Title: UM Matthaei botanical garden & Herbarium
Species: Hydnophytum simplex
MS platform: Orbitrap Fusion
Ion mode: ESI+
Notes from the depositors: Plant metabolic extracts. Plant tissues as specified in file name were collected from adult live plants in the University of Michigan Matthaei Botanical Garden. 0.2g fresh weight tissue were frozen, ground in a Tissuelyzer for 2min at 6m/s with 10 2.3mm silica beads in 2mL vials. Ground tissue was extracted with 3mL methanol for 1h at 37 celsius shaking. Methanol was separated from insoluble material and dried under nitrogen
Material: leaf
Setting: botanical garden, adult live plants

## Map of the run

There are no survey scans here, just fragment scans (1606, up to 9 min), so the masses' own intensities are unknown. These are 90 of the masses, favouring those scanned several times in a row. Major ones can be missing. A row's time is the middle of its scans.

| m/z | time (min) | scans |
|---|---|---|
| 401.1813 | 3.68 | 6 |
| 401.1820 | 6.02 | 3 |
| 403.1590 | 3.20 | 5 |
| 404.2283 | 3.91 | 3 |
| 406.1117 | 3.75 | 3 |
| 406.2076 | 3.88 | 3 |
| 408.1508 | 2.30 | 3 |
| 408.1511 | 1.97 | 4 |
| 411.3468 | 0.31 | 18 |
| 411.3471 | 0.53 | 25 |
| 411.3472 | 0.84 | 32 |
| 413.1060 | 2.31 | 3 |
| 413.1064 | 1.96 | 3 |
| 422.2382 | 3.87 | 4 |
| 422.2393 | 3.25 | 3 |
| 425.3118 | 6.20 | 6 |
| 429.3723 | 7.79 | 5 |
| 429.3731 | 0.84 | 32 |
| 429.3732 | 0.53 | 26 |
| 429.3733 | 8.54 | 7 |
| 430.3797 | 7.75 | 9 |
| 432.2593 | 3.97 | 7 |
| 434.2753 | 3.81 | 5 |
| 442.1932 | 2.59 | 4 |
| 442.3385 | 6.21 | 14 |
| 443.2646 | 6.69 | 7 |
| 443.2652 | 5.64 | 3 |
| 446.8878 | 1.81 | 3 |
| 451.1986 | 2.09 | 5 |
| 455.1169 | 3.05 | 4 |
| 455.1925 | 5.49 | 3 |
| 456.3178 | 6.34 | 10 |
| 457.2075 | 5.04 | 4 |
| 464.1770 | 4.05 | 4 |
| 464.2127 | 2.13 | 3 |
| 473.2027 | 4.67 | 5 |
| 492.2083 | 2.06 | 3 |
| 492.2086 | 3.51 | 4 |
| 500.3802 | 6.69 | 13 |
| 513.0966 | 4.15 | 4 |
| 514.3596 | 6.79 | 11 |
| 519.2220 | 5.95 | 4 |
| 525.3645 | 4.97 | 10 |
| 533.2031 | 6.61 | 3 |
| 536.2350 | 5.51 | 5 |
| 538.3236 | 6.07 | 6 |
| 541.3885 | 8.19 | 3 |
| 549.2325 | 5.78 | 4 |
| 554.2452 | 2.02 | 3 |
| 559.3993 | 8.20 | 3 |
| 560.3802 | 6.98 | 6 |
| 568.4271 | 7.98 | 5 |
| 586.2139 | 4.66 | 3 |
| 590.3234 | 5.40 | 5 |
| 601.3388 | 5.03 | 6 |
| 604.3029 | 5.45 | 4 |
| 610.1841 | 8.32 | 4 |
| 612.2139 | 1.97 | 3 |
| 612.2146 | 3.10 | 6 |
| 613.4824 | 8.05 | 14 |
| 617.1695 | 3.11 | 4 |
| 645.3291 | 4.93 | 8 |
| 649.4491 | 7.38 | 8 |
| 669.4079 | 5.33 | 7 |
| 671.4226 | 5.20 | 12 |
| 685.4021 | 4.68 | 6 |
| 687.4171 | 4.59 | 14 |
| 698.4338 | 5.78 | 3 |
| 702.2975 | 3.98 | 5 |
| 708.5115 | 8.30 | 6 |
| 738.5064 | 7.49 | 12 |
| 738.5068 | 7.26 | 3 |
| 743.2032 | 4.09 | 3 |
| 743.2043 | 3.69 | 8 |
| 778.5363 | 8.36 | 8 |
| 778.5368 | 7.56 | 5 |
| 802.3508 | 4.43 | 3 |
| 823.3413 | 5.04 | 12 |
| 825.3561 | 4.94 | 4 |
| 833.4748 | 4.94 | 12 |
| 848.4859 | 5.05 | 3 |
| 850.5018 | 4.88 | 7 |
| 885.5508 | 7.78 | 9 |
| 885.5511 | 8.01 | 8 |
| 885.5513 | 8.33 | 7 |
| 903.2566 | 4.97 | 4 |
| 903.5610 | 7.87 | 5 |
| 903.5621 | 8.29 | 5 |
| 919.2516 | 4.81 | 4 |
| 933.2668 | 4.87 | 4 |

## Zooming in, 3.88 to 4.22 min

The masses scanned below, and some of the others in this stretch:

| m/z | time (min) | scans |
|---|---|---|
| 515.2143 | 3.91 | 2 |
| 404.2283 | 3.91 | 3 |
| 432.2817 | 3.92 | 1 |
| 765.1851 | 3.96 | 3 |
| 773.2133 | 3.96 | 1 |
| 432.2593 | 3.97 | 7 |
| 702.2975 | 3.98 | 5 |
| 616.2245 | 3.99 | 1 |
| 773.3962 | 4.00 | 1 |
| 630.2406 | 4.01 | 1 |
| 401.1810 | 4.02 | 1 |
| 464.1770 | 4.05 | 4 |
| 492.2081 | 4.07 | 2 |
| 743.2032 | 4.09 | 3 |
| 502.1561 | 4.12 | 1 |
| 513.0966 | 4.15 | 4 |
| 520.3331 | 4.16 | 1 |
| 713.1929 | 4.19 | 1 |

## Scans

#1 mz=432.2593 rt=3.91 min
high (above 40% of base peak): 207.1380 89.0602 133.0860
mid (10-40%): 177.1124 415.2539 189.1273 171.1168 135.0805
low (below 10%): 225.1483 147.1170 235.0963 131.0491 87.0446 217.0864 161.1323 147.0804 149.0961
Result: Ion C21H38NO8+, likely [M+NH4]+ of C21H34O8; structure open. This scan alone may not settle the call.
Annotated peaks:
87.0446: C4H7O2+
89.0602: C4H9O2+
131.0491: C9H7O+
133.0860: C6H13O3+
135.0805: C9H11O+
147.0804: C10H11O+
147.1170: C11H15+
149.0961: C10H13O+
161.1323: C12H17+
171.1168: C13H15+
177.1124: C8H17O4+
189.1273: C13H17O+
207.1380: C13H19O2+
217.0864: C13H13O3+
225.1483: C13H21O3+
235.0963: C13H15O4+

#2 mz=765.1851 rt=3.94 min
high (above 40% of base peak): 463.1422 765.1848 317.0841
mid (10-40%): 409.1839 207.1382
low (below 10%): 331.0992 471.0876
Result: Likely quercetin 3-(2G-xylosylrutinoside), CC1OC(OCC2OC(Oc3c(-c4ccc(O)c(O)c4)oc4cc(O)cc(O)c4c3=O)C(OC3OCC(O)C(O)C3O)C(O)C2O)C(O)C(O)C1O or a close isomer (C32H38O20, [M+Na]+). Likely class: Flavonoids.
Annotated peaks:
207.1382: C13H19O2+
317.0841: C11H18NaO9+
331.0992: C12H20NaO9+
409.1839: C19H30NaO8+
463.1422: C17H28NaO13+
765.1848: C32H38NaO20+ (precursor)
Ranked candidates for C32H38O20 [M+Na]+:
8% quercetin 3-(2G-xylosylrutinoside), CC1OC(OCC2OC(Oc3c(-c4ccc(O)c(O)c4)oc4cc(O)cc(O)c4c3=O)C(OC3OCC(O)C(O)C3O)C(O)C2O)C(O)C(O)C1O
7% CC1OC(OCC2OC(Oc3c(-c4ccc(O)c(O)c4)oc4cc(O)cc(O)c4c3=O)C(OC3OCC(O)(CO)C3O)C(O)C2O)C(O)C(O)C1O
4% Helicianeoide B, CC1OC(Oc2c(-c3ccc(O)c(O)c3)oc3cc(O)cc(O)c3c2=O)C(OC2OC(COC3OCC(O)C(O)C3O)C(O)C(O)C2O)C(O)C1O
3% CC1OC(OCC2OC(Oc3c(-c4ccc(O)c(O)c4)oc4cc(O)cc(O)c4c3=O)C(O)C(OC3OCC(O)C(O)C3O)C2O)C(O)C(O)C1O
78% none of these

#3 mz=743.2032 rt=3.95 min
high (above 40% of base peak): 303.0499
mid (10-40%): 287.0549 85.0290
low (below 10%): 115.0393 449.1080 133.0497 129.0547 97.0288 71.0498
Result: The ion is C32H39O20+. Likely class: Flavonoids.
Annotated peaks:
71.0498: C4H7O+
85.0290: C4H5O2+
97.0288: C5H5O2+
115.0393: C5H7O3+
129.0547: C6H9O3+
133.0497: C5H9O4+
287.0549: C15H11O6+
303.0499: C15H11O7+
449.1080: C21H21O11+

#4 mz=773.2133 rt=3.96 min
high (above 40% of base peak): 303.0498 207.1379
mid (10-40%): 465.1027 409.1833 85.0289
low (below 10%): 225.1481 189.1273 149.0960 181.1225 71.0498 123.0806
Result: Likely Kaempferol 3-sophoroside-7-glucoside, O=c1c(OC2OC(CO)C(O)C(O)C2OC2OC(CO)C(O)C(O)C2O)c(-c2ccc(O)cc2)oc2cc(OC3OC(CO)C(O)C(O)C3O)cc(O)c12 or a close isomer (C33H40O21, [M+H]+). Likely class: Flavonoids. This scan alone may not settle the call.
Annotated peaks:
71.0498: C4H7O+
85.0289: C4H5O2+
123.0806: C8H11O+
149.0960: C10H13O+
181.1225: C11H17O2+
189.1273: C13H17O+
207.1379: C13H19O2+
225.1481: C13H21O3+
303.0498: C15H11O7+
465.1027: C21H21O12+
Ranked candidates for C33H40O21 [M+H]+:
15% Kaempferol 3-sophoroside-7-glucoside, O=c1c(OC2OC(CO)C(O)C(O)C2OC2OC(CO)C(O)C(O)C2O)c(-c2ccc(O)cc2)oc2cc(OC3OC(CO)C(O)C(O)C3O)cc(O)c12
4% Kaempferol 3-sophorotrioside, O=c1c(OC2OC(CO)C(O)C(O)C2OC2OC(CO)C(O)C(O)C2OC2OC(CO)C(O)C(O)C2O)c(-c2ccc(O)cc2)oc2cc(O)cc(O)c12
3% O=c1c(OC2OC(CO)C(OC3OC(CO)C(O)C(O)C3O)C(O)C2O)c(-c2ccc(O)cc2)oc2cc(OC3OC(CO)C(O)C(O)C3O)cc(O)c12
3% O=c1c(OC2OC(CO)C(O)C(O)C2O)c(-c2ccc(O)cc2)oc2cc(OC3OC(CO)C(O)C(O)C3OC3OC(CO)C(O)C(O)C3O)cc(O)c12
75% none of these

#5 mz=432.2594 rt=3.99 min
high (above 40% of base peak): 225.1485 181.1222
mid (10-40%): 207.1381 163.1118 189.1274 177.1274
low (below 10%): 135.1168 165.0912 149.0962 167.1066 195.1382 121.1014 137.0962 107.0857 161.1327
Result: Best ion formula, uncertain: C21H38NO8+.
Annotated peaks:
107.0857: C8H11+
121.1014: C9H13+
135.1168: C10H15+
137.0962: C9H13O+
149.0962: C10H13O+
161.1327: C12H17+
163.1118: C11H15O+
165.0912: C10H13O2+
167.1066: C10H15O2+
177.1274: C12H17O+
181.1222: C11H17O2+
189.1274: C13H17O+
195.1382: C12H19O2+
207.1381: C13H19O2+
225.1485: C13H21O3+

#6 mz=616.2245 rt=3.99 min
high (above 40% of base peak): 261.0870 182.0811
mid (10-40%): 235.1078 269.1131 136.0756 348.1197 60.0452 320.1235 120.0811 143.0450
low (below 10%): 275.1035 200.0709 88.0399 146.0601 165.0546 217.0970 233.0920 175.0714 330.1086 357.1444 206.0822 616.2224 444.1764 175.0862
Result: Best ion formula, uncertain: C27H38NO15+. This scan alone may not settle the call.

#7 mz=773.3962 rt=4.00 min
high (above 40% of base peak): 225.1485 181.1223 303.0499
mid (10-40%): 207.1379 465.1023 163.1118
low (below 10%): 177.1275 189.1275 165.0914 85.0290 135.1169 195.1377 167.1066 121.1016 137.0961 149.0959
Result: Best ion formula, uncertain: C38H61O16+.
Annotated peaks:
85.0290: C4H5O2+
121.1016: C9H13+
135.1169: C10H15+
137.0961: C9H13O+
149.0959: C10H13O+
163.1118: C11H15O+
165.0914: C10H13O2+
167.1066: C10H15O2+
177.1275: C12H17O+
181.1223: C11H17O2+
189.1275: C13H17O+
195.1377: C12H19O2+
207.1379: C13H19O2+
225.1485: C13H21O3+
303.0499: C15H11O7+

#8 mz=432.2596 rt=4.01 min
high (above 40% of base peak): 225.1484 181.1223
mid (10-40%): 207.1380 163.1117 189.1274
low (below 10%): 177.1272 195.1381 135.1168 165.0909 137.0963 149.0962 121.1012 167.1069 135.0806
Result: Best ion formula, uncertain: C21H38NO8+.
Annotated peaks:
121.1012: C9H13+
135.0806: C9H11O+
135.1168: C10H15+
137.0963: C9H13O+
149.0962: C10H13O+
163.1117: C11H15O+
165.0909: C10H13O2+
167.1069: C10H15O2+
177.1272: C12H17O+
181.1223: C11H17O2+
189.1274: C13H17O+
195.1381: C12H19O2+
207.1380: C13H19O2+
225.1484: C13H21O3+

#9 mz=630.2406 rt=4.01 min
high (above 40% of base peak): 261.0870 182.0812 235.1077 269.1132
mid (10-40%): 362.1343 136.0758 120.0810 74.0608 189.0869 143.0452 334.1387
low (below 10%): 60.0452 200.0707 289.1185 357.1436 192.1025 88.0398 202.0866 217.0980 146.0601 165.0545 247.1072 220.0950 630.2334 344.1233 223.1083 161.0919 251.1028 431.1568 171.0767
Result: Ion C29H36N5O11+, likely [M+H]+ of C29H35N5O11; structure open. Likely class: Carboxylic acids and derivatives.
Annotated peaks:
60.0452: C2H6NO+
74.0608: C3H8NO+
88.0398: C3H6NO2+
120.0810: C8H10N+
136.0758: C8H10NO+
143.0452: C5H7N2O3+
146.0601: C9H8NO+
161.0919: C6H13N2O3+
165.0545: C9H9O3+
171.0767: C7H11N2O3+
182.0812: C9H12NO3+
189.0869: C7H13N2O4+
192.1025: C11H14NO2+
200.0707: C12H10NO2+
202.0866: C12H12NO2+
217.0980: C12H13N2O2+
223.1083: C11H15N2O3+
235.1077: C12H15N2O3+
247.1072: C13H15N2O3+
251.1028: C12H15N2O4+
261.0870: C13H13N2O4+
269.1132: C12H17N2O5+
289.1185: C15H17N2O4+
334.1387: C16H20N3O5+
344.1233: C17H18N3O5+
362.1343: C17H20N3O6+

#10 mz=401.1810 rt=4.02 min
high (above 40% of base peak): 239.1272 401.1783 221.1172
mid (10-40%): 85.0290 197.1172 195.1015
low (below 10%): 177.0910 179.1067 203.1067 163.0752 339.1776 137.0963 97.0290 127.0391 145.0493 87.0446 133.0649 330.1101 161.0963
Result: Mass differences fit C6H10O5 to 239.1272, C6H12O6 to 221.1172. Tentative formulas, best first: C19H29O9+, score 0.86. If right, neutral C19H28O9, [M+H]+. Assuming C19H29O9+: fragments: 239.1272 C13H19O4+, 221.1172 C13H17O3+, 203.1067 C13H15O2+, 197.1172 C11H17O3+, 195.1015 C11H15O3+, 179.1067 C11H15O2+, 177.0910 C11H13O2+, 163.0752 C10H11O2+, 161.0963 C11H13O+, 145.0493 C6H9O4+, 137.0963 C9H13O+, 133.0649 C9H9O+, 127.0391 C6H7O3+, 97.0290 C5H5O2+, 87.0446 C4H7O2+, 85.0290 C4H5O2+. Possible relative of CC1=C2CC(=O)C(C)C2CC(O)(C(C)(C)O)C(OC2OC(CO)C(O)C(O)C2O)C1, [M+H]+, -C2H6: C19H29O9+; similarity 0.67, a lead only.

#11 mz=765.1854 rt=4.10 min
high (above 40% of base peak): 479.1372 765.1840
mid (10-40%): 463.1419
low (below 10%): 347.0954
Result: Best ion formula, uncertain: C32H38NaO20+.
Annotated peaks:
347.0954: C12H20NaO10+
463.1419: C17H28NaO13+
479.1372: C17H28NaO14+
765.1840: C32H38NaO20+ (precursor)
Ranked candidates for C32H38O20 [M+Na]+:
11% O=c1c(OC2OC(COC3OC(CO)C(O)C(O)C3O)C(O)C(O)C2OC2OCC(O)C(O)C2O)c(-c2ccc(O)cc2)oc2cc(O)cc(O)c12
8% O=c1c(OC2OC(CO)C(O)C(O)C2OC2OC(CO)C(O)C(O)C2OC2OCC(O)C(O)C2O)c(-c2ccc(O)cc2)oc2cc(O)cc(O)c12
6% O=c1c(OC2OC(CO)C(O)C(OC3OC(CO)C(O)C(O)C3O)C2OC2OCC(O)C(O)C2O)c(-c2ccc(O)cc2)oc2cc(O)cc(O)c12
75% none of these

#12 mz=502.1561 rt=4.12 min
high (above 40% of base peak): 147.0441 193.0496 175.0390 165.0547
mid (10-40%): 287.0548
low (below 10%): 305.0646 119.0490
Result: Tentatively O=C(O)C1=COC(OC2OC(CO)C(O)C(O)C2O)C2C(COC(=O)c3ccco3)=CC(O)C12 or a related isomer (C21H24O13, [M+NH4]+). Likely class: Prenol lipids.
Annotated peaks:
119.0490: C8H7O+
147.0441: C9H7O2+
165.0547: C9H9O3+
175.0390: C10H7O3+
193.0496: C10H9O4+
305.0646: C15H13O7+

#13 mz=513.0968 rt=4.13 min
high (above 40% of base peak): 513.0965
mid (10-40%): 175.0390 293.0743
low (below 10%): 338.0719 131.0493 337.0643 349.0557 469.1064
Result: Tentative formulas, best first: C24H21N2O9S+, score 0.30.

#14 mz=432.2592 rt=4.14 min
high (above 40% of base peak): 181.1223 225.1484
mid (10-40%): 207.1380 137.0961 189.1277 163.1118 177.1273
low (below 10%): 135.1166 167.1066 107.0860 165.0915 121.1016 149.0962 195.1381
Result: Best ion formula, uncertain: C21H38NO8+.
Annotated peaks:
107.0860: C8H11+
121.1016: C9H13+
135.1166: C10H15+
137.0961: C9H13O+
149.0962: C10H13O+
163.1118: C11H15O+
165.0915: C10H13O2+
167.1066: C10H15O2+
177.1273: C12H17O+
181.1223: C11H17O2+
189.1277: C13H17O+
195.1381: C12H19O2+
207.1380: C13H19O2+
225.1484: C13H21O3+

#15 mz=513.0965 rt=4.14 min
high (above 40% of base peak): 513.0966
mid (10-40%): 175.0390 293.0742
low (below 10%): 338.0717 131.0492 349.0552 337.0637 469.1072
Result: Tentative formulas, best first: C24H21N2O9S+, score 0.21.

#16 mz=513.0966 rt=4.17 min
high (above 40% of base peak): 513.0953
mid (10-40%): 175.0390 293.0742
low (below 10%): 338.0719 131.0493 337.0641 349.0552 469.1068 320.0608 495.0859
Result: Mass differences fit C6H8O6 to 337.0641. Tentative formulas, best first: C24H21N2O9S+, score 0.25.

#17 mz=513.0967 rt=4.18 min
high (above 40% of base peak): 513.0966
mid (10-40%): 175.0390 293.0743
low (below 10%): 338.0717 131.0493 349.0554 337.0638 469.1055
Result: Mass differences fit C6H8O6 to 337.0638. Tentative formulas, best first: C24H21N2O9S+, score 0.30.

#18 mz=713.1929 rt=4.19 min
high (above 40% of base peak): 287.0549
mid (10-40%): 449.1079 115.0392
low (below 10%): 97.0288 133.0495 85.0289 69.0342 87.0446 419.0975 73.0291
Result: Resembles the [M+H]+ spectrum of Camelliaside B (CC1OC(OCC2OC(Oc3c(-c4ccc(O)cc4)oc4cc(O)cc(O)c4c3=O)C(OC3OCC(O)C(O)C3O)C(O)C2O)C(O)C(O)C1O, m/z 727.2080); the precursor differs by -CH2. That gives C31H36O19 ([M+H]+). Reads as one CH2 fewer (demethylated form or lower homolog). The scaffold is a hypothesis.
Annotated peaks:
69.0342: C4H5O+
73.0291: C3H5O2+
85.0289: C4H5O2+
97.0288: C5H5O2+
115.0392: C5H7O3+
133.0495: C5H9O4+
287.0549: C15H11O6+
419.0975: C20H19O10+
449.1079: C21H21O11+

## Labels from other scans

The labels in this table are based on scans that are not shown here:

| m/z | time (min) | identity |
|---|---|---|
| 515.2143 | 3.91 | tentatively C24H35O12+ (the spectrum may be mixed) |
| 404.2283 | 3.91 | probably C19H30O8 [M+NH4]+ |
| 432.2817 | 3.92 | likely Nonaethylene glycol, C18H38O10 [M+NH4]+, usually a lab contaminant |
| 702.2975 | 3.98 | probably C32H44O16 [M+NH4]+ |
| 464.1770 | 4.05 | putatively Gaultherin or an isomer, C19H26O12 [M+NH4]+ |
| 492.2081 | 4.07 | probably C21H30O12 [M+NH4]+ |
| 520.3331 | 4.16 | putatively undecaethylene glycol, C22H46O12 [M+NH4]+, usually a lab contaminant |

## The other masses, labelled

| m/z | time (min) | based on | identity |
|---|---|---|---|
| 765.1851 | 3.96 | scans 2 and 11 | likely quercetin 3-(2G-xylosylrutinoside) or an isomer, C32H38O20 [M+Na]+ |
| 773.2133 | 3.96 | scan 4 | likely Kaempferol 3-sophoroside-7-glucoside or an isomer, C33H40O21 [M+H]+ |
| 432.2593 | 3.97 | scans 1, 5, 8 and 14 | probably C21H34O8 [M+NH4]+ |
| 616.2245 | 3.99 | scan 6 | tentatively C27H38NO15+ |
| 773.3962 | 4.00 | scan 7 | tentatively C38H61O16+ |
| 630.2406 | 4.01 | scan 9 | probably C29H35N5O11 [M+H]+ |
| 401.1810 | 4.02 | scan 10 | unlabelled |
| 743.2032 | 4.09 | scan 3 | C32H39O20+ |
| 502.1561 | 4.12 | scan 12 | tentatively O=C(O)C1=COC(OC2OC(CO)C(O)C(O)C2O)C2C(COC(=O)c3ccco3)=CC(O)C12 or an isomer, C21H24O13 [M+NH4]+ |
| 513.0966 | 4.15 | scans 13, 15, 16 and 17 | unlabelled |
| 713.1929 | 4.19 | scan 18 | probably C31H36O19 [M+H]+ |